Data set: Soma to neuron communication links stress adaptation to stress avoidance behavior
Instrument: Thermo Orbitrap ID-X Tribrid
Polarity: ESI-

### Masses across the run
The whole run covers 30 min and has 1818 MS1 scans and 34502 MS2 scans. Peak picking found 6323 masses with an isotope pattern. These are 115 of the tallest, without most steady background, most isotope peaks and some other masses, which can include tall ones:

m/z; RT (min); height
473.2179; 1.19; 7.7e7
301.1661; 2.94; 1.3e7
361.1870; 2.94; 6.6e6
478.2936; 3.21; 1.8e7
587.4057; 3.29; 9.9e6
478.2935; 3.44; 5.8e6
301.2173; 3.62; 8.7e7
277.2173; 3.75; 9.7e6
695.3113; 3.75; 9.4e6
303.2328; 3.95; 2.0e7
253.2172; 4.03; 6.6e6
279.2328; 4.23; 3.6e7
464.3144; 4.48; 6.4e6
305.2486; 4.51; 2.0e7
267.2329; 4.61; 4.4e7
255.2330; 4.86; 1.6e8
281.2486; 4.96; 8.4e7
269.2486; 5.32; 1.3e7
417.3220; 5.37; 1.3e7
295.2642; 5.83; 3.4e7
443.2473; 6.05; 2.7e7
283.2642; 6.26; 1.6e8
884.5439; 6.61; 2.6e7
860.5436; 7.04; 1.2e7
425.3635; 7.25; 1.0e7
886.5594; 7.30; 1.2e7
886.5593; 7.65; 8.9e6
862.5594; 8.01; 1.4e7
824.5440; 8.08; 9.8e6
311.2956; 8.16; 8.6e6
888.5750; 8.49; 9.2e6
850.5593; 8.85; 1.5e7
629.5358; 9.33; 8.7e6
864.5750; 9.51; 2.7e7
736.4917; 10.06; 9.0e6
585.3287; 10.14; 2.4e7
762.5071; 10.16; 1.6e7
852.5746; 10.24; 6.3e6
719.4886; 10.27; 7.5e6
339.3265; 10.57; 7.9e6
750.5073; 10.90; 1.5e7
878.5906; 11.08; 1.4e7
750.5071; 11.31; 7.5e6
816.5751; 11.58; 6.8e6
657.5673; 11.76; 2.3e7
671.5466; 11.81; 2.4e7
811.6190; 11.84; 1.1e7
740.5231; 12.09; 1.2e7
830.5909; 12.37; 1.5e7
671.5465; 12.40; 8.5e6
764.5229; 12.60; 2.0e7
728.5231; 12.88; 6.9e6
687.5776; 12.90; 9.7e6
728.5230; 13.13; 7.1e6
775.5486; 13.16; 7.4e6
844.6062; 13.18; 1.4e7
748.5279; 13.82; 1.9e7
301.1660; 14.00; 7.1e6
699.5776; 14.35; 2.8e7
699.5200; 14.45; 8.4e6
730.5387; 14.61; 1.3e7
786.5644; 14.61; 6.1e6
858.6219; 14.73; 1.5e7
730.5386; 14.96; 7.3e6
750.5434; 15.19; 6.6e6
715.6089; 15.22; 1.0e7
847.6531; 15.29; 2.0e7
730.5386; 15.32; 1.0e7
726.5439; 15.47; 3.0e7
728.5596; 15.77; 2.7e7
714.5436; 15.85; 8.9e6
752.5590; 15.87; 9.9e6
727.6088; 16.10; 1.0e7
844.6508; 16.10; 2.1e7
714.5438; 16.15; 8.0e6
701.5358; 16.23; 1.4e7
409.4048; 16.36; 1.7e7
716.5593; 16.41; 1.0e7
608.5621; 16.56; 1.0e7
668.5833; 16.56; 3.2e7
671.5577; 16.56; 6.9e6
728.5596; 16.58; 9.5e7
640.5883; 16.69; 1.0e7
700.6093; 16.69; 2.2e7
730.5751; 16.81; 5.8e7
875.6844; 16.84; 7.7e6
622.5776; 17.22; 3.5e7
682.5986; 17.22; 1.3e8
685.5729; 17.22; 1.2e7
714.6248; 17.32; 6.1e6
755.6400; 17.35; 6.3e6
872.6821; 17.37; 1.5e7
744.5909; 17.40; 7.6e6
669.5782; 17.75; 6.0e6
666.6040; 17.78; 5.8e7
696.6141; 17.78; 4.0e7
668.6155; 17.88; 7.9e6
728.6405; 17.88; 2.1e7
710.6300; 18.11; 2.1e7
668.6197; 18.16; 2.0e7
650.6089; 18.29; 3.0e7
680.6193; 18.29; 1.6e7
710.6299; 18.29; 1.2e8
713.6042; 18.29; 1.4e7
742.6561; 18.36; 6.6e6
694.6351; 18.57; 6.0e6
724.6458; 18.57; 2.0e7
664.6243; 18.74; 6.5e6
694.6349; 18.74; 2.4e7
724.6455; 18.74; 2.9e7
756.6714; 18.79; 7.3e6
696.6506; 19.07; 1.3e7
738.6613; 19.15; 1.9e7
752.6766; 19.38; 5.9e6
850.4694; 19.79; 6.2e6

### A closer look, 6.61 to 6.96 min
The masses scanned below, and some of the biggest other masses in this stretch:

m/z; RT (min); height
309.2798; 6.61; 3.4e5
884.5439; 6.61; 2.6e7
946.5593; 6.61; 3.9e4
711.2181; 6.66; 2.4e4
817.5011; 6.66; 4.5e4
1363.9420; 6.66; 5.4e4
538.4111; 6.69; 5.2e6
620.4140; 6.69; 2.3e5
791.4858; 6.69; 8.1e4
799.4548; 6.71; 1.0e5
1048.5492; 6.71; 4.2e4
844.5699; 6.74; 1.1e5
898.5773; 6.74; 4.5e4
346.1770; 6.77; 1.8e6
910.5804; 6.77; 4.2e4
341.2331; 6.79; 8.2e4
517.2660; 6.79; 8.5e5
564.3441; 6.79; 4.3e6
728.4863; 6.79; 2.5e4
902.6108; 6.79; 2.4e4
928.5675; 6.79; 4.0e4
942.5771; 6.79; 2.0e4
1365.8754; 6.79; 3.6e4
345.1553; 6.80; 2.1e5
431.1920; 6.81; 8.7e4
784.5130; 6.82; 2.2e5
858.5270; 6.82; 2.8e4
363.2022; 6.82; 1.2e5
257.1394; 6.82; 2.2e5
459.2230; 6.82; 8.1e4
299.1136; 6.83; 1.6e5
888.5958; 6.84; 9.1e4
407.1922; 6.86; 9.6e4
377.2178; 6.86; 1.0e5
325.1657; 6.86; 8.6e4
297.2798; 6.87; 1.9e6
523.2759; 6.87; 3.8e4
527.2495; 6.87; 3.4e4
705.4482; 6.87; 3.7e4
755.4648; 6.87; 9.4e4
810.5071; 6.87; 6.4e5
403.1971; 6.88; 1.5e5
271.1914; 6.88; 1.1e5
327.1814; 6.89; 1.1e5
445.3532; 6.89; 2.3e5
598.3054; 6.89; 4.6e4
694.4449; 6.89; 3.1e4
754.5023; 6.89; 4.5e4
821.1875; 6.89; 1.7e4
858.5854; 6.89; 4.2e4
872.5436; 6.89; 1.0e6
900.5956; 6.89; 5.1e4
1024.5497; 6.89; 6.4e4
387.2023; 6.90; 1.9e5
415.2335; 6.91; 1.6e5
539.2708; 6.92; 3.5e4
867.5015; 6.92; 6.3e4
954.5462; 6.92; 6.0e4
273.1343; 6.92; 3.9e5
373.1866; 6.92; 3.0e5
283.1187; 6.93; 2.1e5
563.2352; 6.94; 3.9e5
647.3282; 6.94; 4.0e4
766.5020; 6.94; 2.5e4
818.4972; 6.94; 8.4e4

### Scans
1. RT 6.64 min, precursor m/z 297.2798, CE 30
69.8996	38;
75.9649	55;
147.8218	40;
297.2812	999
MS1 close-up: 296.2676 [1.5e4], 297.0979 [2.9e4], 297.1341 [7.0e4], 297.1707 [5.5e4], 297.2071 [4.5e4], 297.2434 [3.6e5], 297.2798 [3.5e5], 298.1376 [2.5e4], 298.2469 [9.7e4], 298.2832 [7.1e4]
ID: Best ion formula, uncertain: C19H37O2-. The spectrum may be mixed.

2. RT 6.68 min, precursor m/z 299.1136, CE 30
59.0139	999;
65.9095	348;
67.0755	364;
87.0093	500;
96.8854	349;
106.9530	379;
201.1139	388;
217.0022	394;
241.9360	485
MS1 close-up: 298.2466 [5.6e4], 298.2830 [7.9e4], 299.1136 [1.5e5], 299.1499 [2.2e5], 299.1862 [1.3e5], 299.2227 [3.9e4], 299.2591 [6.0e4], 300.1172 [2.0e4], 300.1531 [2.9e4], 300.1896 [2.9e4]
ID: Best ion formula, uncertain: C14H19O7-. The spectrum may be mixed.

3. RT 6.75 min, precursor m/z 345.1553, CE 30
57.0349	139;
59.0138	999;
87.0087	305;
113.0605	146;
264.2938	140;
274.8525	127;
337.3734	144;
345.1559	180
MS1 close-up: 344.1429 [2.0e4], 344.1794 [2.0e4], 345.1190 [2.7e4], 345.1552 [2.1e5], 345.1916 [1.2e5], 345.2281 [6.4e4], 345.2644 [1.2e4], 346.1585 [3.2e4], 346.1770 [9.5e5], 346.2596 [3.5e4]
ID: The ion is C16H25O8-. (p = 0.97).
Peak formulas, by exact mass: 57.0349 C3H5O-; 59.0138 C2H3O2-; 87.0087 C3H3O3-; 113.0605 C6H9O2-; 345.1559 C16H25O8- (precursor)

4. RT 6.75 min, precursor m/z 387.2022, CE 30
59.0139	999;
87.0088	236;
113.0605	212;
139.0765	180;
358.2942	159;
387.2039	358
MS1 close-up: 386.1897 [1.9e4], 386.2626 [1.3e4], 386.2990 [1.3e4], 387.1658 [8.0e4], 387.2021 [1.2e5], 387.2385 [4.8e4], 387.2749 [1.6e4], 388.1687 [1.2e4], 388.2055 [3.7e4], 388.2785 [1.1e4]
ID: Best ion formula, uncertain: C19H31O8-. (p = 0.85) The spectrum may be mixed.
Peak formulas, by exact mass: 59.0139 C2H3O2-; 87.0088 C3H3O3-; 113.0605 C6H9O2-; 139.0765 C8H11O2-; 387.2039 C19H31O8- (precursor)

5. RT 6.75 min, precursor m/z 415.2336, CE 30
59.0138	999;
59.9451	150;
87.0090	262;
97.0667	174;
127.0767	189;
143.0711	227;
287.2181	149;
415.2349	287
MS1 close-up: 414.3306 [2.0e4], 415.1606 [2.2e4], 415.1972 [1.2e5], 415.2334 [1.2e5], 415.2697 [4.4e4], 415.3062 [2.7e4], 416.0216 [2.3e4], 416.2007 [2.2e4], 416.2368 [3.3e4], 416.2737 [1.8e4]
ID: The ion is C21H35O8-. (p = 0.98).
Peak formulas, by exact mass: 59.0138 C2H3O2-; 87.0090 C3H3O3-; 97.0667 C6H9O-; 127.0767 C7H11O2-; 143.0711 C7H11O3-; 415.2349 C21H35O8- (precursor)

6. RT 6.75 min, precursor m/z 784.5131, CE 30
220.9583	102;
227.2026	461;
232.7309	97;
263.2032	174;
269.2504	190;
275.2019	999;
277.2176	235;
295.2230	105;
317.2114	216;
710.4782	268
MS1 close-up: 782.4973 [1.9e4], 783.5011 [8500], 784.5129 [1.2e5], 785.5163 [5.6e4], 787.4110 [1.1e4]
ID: [M+CH3COO]- of PC 14:0_18:4, C40H72NO8P (rule-based lipid annotation).
Peak formulas, by exact mass: 227.2026 C14H27O2-; 275.2019 C18H27O2-; 277.2176 C18H29O2-; 317.2114 C20H29O3-; 710.4782 C39H69NO8P- loss of C3H6O2

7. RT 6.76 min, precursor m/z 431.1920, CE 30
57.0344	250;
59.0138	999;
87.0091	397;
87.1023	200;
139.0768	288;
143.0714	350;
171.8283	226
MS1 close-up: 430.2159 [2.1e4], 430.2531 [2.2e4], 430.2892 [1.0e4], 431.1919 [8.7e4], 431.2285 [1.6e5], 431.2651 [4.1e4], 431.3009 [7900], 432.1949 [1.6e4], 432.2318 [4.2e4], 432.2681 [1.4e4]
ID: The ion is C20H31O10-. (p = 0.95).
Peak formulas, by exact mass: 57.0344 C3H5O-; 59.0138 C2H3O2-; 87.0091 C3H3O3-; 139.0768 C8H11O2-; 143.0714 C7H11O3-

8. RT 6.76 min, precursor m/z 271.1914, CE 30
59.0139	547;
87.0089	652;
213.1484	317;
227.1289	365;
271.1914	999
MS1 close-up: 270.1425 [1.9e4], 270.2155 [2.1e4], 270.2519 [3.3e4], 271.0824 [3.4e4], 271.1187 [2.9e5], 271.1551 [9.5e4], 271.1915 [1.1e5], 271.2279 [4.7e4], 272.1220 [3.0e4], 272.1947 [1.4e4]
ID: The ion is C15H27O4-. (p = 0.99).
Peak formulas, by exact mass: 59.0139 C2H3O2-; 87.0089 C3H3O3- loss of C12H24O; 227.1289 C12H19O4- loss of C3H8; 271.1914 C15H27O4- (precursor)

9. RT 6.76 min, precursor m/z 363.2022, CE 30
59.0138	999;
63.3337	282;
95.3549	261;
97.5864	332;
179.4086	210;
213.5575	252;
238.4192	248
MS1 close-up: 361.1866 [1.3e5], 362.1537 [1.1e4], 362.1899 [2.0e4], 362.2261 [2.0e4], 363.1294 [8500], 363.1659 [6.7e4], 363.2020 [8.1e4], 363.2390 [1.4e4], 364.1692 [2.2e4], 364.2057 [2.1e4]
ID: The ion is C17H31O8-. This scan alone may not settle the call. Some main peaks are unassigned, so the spectrum may be mixed. The spectrum may be mixed.

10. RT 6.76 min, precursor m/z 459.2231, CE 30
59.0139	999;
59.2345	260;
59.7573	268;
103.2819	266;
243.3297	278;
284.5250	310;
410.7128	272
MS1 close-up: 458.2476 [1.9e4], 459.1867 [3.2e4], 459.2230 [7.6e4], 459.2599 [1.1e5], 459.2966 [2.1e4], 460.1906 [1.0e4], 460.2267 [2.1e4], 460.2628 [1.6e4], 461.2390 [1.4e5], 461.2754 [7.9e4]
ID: Best ion formula, uncertain: C22H35O10-. This scan alone may not settle the call. Some main peaks are unassigned, so the spectrum may be mixed. The spectrum may be mixed.

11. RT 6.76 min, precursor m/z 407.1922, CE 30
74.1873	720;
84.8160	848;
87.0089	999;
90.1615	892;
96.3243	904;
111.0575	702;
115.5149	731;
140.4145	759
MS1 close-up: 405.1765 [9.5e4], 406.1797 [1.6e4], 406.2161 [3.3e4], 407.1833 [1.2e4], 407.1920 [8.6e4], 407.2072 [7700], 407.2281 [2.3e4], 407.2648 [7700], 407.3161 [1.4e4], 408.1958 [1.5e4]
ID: The ion is C18H31O10-. This scan alone may not settle the call. Some main peaks are unassigned, so the spectrum may be mixed.

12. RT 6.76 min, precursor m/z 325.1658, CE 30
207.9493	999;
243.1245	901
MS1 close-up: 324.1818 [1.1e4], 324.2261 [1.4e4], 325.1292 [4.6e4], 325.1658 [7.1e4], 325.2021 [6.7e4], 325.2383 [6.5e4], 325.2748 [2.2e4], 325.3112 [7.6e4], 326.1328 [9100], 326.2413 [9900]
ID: Best ion formula, uncertain: C17H25O6-. This ion alone may not settle the call. The spectrum may be mixed.

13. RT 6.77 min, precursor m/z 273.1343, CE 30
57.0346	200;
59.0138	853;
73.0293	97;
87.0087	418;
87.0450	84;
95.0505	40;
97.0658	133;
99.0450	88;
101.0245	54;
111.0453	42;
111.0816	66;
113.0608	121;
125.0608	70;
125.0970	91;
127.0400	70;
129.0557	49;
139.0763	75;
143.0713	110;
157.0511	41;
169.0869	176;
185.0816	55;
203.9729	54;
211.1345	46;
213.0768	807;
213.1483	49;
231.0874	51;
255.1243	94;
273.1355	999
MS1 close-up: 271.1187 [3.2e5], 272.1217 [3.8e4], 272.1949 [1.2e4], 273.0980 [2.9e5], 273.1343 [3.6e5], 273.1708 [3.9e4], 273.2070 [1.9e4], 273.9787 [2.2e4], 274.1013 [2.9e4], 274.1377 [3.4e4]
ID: The ion is C13H21O6-. (p = 1.00).
Peak formulas, by exact mass: 57.0346 C3H5O-; 59.0138 C2H3O2-; 73.0293 C3H5O2-; 87.0087 C3H3O3- loss of C10H18O3; 87.0450 C4H7O2- loss of C9H14O4; 95.0505 C6H7O- loss of C7H14O5; 97.0658 C6H9O- loss of C7H12O5; 99.0450 C5H7O2- loss of C8H14O4; 101.0245 C4H5O3- loss of C9H16O3; 111.0453 C6H7O2- loss of C7H14O4; 111.0816 C7H11O- loss of C6H10O5; 113.0608 C6H9O2- loss of C7H12O4; 125.0608 C7H9O2- loss of C6H12O4; 125.0970 C8H13O- loss of C5H8O5; 127.0400 C6H7O3- loss of C7H14O3; 129.0557 C6H9O3- loss of C7H12O3; 139.0763 C8H11O2- loss of C5H10O4; 143.0713 C7H11O3- loss of C6H10O3; 157.0511 C7H9O4- loss of C6H12O2; 169.0869 C9H13O3- loss of C4H8O3; 185.0816 C9H13O4- loss of C4H8O2; 211.1345 C12H19O3- loss of CH2O3; 213.0768 C10H13O5- loss of C3H8O; 231.0874 C10H15O6- loss of C3H6; 255.1243 C13H19O5- loss of H2O; 273.1355 C13H21O6- (precursor)

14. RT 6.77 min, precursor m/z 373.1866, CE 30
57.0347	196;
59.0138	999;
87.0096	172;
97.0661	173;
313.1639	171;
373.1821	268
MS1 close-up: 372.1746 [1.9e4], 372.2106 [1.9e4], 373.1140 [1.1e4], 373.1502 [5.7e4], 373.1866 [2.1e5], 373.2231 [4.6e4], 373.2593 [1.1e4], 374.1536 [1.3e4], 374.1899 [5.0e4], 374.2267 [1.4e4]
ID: The ion is C18H29O8-. (p = 0.98).
Peak formulas, by exact mass: 57.0347 C3H5O-; 59.0138 C2H3O2-; 87.0096 C3H3O3-; 97.0661 C6H9O-

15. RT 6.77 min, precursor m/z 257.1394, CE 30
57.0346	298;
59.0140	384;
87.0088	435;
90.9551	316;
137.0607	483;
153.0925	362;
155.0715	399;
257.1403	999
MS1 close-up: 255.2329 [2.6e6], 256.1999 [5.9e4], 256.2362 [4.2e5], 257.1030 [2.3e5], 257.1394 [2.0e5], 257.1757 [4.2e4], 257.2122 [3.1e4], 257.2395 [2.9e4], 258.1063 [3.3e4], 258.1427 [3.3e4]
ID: The ion is C13H21O5-. (p = 0.98).
Peak formulas, by exact mass: 57.0346 C3H5O-; 59.0140 C2H3O2- loss of C11H18O3; 87.0088 C3H3O3- loss of C10H18O2; 137.0607 C8H9O2- loss of C5H12O3; 153.0925 C9H13O2- loss of C4H8O3; 155.0715 C8H11O3- loss of C5H10O2; 257.1403 C13H21O5- (precursor)

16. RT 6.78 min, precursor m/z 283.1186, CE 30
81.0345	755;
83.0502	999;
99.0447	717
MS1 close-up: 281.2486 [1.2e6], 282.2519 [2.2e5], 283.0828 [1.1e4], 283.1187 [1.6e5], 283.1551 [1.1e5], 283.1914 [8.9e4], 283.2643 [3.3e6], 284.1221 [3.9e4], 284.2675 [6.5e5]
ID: The ion is C14H19O6-. (p = 0.95).
Peak formulas, by exact mass: 81.0345 C5H5O-; 83.0502 C5H7O-; 99.0447 C5H7O2- loss of C9H12O4

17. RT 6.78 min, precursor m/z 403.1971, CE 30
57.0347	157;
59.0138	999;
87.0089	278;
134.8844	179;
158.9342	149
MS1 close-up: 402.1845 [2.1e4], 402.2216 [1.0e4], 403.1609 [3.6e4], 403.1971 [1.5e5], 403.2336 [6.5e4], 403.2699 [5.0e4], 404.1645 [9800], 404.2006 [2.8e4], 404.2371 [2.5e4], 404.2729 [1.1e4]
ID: Best ion formula, uncertain: C19H31O9-. (p = 0.85).
Peak formulas, by exact mass: 57.0347 C3H5O-; 59.0138 C2H3O2-; 87.0089 C3H3O3-

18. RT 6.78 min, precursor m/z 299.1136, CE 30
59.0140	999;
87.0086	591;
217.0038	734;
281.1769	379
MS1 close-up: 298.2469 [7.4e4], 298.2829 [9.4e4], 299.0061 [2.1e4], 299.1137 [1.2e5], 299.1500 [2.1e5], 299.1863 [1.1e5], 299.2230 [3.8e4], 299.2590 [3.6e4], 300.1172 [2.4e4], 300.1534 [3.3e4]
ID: Best ion formula, uncertain: C14H19O7-. (p = 0.76) The spectrum may be mixed.
Peak formulas, by exact mass: 59.0140 C2H3O2-; 87.0086 C3H3O3-

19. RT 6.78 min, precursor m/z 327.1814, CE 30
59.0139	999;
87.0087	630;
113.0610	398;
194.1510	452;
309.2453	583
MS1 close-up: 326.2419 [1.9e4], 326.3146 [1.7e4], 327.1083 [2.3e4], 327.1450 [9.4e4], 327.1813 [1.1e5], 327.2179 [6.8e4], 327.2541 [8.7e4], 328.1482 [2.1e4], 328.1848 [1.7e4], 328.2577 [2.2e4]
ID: Best ion formula, uncertain: C17H27O6-. This scan alone may not settle the call. (p = 0.88) The spectrum may be mixed.
Peak formulas, by exact mass: 59.0139 C2H3O2-; 87.0087 C3H3O3-; 113.0610 C6H9O2-

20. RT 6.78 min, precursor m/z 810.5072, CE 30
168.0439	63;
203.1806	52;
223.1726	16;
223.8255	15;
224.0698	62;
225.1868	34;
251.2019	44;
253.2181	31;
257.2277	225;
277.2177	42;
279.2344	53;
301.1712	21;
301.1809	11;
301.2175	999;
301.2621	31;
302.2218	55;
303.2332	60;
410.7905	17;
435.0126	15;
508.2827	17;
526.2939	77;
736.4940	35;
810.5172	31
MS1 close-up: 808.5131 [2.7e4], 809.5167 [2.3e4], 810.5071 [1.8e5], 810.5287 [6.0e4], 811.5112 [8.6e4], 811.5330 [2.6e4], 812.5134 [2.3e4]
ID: Ion C47H73NO8P-, likely [M-H]- of C47H74NO8P; structure open. (p = 0.98).
Peak formulas, by exact mass: 168.0439 C4H11NO4P-; 203.1806 C15H23-; 224.0698 C7H15NO5P-; 251.2019 C16H27O2-; 257.2277 C19H29-; 277.2177 C18H29O2-; 301.2175 C20H29O2-; 303.2332 C20H31O2-; 526.2939 C27H45NO7P-; 810.5172 C47H73NO8P- (precursor)

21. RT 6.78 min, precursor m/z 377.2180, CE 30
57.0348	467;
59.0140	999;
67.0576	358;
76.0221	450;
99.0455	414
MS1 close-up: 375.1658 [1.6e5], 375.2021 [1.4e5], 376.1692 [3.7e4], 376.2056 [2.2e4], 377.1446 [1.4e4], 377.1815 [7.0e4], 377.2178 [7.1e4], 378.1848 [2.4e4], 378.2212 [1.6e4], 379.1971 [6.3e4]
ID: Best ion formula, uncertain: C18H33O8-. (p = 0.88) The spectrum may be mixed.
Peak formulas, by exact mass: 57.0348 C3H5O-; 59.0140 C2H3O2-; 99.0455 C5H7O2-

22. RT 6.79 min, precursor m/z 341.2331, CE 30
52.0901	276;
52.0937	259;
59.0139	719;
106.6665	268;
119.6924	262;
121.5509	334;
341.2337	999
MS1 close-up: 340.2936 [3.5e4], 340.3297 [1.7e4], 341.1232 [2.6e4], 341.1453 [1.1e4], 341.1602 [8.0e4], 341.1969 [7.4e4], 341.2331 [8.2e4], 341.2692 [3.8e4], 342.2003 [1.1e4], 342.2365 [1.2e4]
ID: The ion is C19H33O5-. This scan alone may not settle the call. The spectrum may be mixed.

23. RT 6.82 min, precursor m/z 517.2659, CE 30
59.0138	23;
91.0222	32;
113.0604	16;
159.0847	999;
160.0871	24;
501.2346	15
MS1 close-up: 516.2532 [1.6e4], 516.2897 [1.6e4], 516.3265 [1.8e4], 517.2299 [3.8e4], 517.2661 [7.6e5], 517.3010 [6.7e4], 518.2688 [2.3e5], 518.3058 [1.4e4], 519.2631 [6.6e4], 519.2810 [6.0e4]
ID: The ion is best explained as C26H45O6S2-.
Peak formulas, by exact mass: 159.0847 C8H15OS-

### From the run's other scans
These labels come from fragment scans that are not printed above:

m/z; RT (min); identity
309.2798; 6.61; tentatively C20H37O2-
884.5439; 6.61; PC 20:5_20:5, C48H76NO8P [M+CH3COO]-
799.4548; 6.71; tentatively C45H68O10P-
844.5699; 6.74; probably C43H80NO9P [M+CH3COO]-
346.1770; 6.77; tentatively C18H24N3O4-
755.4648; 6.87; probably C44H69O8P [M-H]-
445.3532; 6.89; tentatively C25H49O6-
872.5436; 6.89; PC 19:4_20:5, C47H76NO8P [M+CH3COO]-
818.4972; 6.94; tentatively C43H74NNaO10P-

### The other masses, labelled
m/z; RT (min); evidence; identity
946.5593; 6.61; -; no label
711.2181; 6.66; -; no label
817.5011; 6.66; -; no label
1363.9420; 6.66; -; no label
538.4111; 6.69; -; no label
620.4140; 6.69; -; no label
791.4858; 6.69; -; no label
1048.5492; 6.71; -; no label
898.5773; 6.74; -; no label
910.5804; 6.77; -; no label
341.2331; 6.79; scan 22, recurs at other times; probably C19H33O5- (the spectrum may be mixed) (perhaps background, or a peak's tail)
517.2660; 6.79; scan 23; C26H45O6S2-
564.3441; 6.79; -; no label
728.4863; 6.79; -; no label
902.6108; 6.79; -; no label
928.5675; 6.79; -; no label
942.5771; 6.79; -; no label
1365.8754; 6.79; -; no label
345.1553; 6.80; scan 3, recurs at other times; C16H25O8- (perhaps background, or a peak's tail)
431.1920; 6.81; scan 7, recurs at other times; C20H31O10- (perhaps background, or a peak's tail)
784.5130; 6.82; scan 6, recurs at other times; PC 14:0_18:4, C40H72NO8P [M+CH3COO]- (perhaps background, or a peak's tail)
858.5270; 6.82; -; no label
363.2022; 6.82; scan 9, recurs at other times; probably C17H31O8- (the spectrum may be mixed) (perhaps background, or a peak's tail)
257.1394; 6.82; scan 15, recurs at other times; C13H21O5- (perhaps background, or a peak's tail)
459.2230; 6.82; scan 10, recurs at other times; tentatively C22H35O10- (the spectrum may be mixed) (perhaps background, or a peak's tail)
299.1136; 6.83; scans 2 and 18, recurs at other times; tentatively C14H19O7- (the spectrum may be mixed) (perhaps background, or a peak's tail)
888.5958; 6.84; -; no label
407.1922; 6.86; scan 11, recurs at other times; probably C18H31O10- (the spectrum may be mixed) (perhaps background, or a peak's tail)
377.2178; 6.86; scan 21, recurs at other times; tentatively C18H33O8- (the spectrum may be mixed) (perhaps background, or a peak's tail)
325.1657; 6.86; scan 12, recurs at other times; tentatively C17H25O6- (the spectrum may be mixed) (perhaps background, or a peak's tail)
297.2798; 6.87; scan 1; tentatively C19H37O2- (the spectrum may be mixed)
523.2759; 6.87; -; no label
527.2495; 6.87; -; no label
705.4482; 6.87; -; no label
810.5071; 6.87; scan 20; probably C47H74NO8P [M-H]-
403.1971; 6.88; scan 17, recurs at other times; tentatively C19H31O9- (perhaps background, or a peak's tail)
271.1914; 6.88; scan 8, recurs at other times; C15H27O4- (perhaps background, or a peak's tail)
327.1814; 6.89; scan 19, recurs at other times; tentatively C17H27O6- (the spectrum may be mixed) (perhaps background, or a peak's tail)
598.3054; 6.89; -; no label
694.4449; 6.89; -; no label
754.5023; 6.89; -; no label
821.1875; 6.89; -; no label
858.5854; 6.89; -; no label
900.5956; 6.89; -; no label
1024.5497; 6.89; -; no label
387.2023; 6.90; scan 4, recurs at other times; tentatively C19H31O8- (the spectrum may be mixed) (perhaps background, or a peak's tail)
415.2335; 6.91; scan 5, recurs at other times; C21H35O8- (perhaps background, or a peak's tail)
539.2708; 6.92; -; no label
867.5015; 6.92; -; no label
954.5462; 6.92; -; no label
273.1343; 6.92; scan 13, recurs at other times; C13H21O6- (perhaps background, or a peak's tail)
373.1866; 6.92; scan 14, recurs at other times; C18H29O8- (perhaps background, or a peak's tail)
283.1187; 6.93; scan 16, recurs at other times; C14H19O6- (perhaps background, or a peak's tail)
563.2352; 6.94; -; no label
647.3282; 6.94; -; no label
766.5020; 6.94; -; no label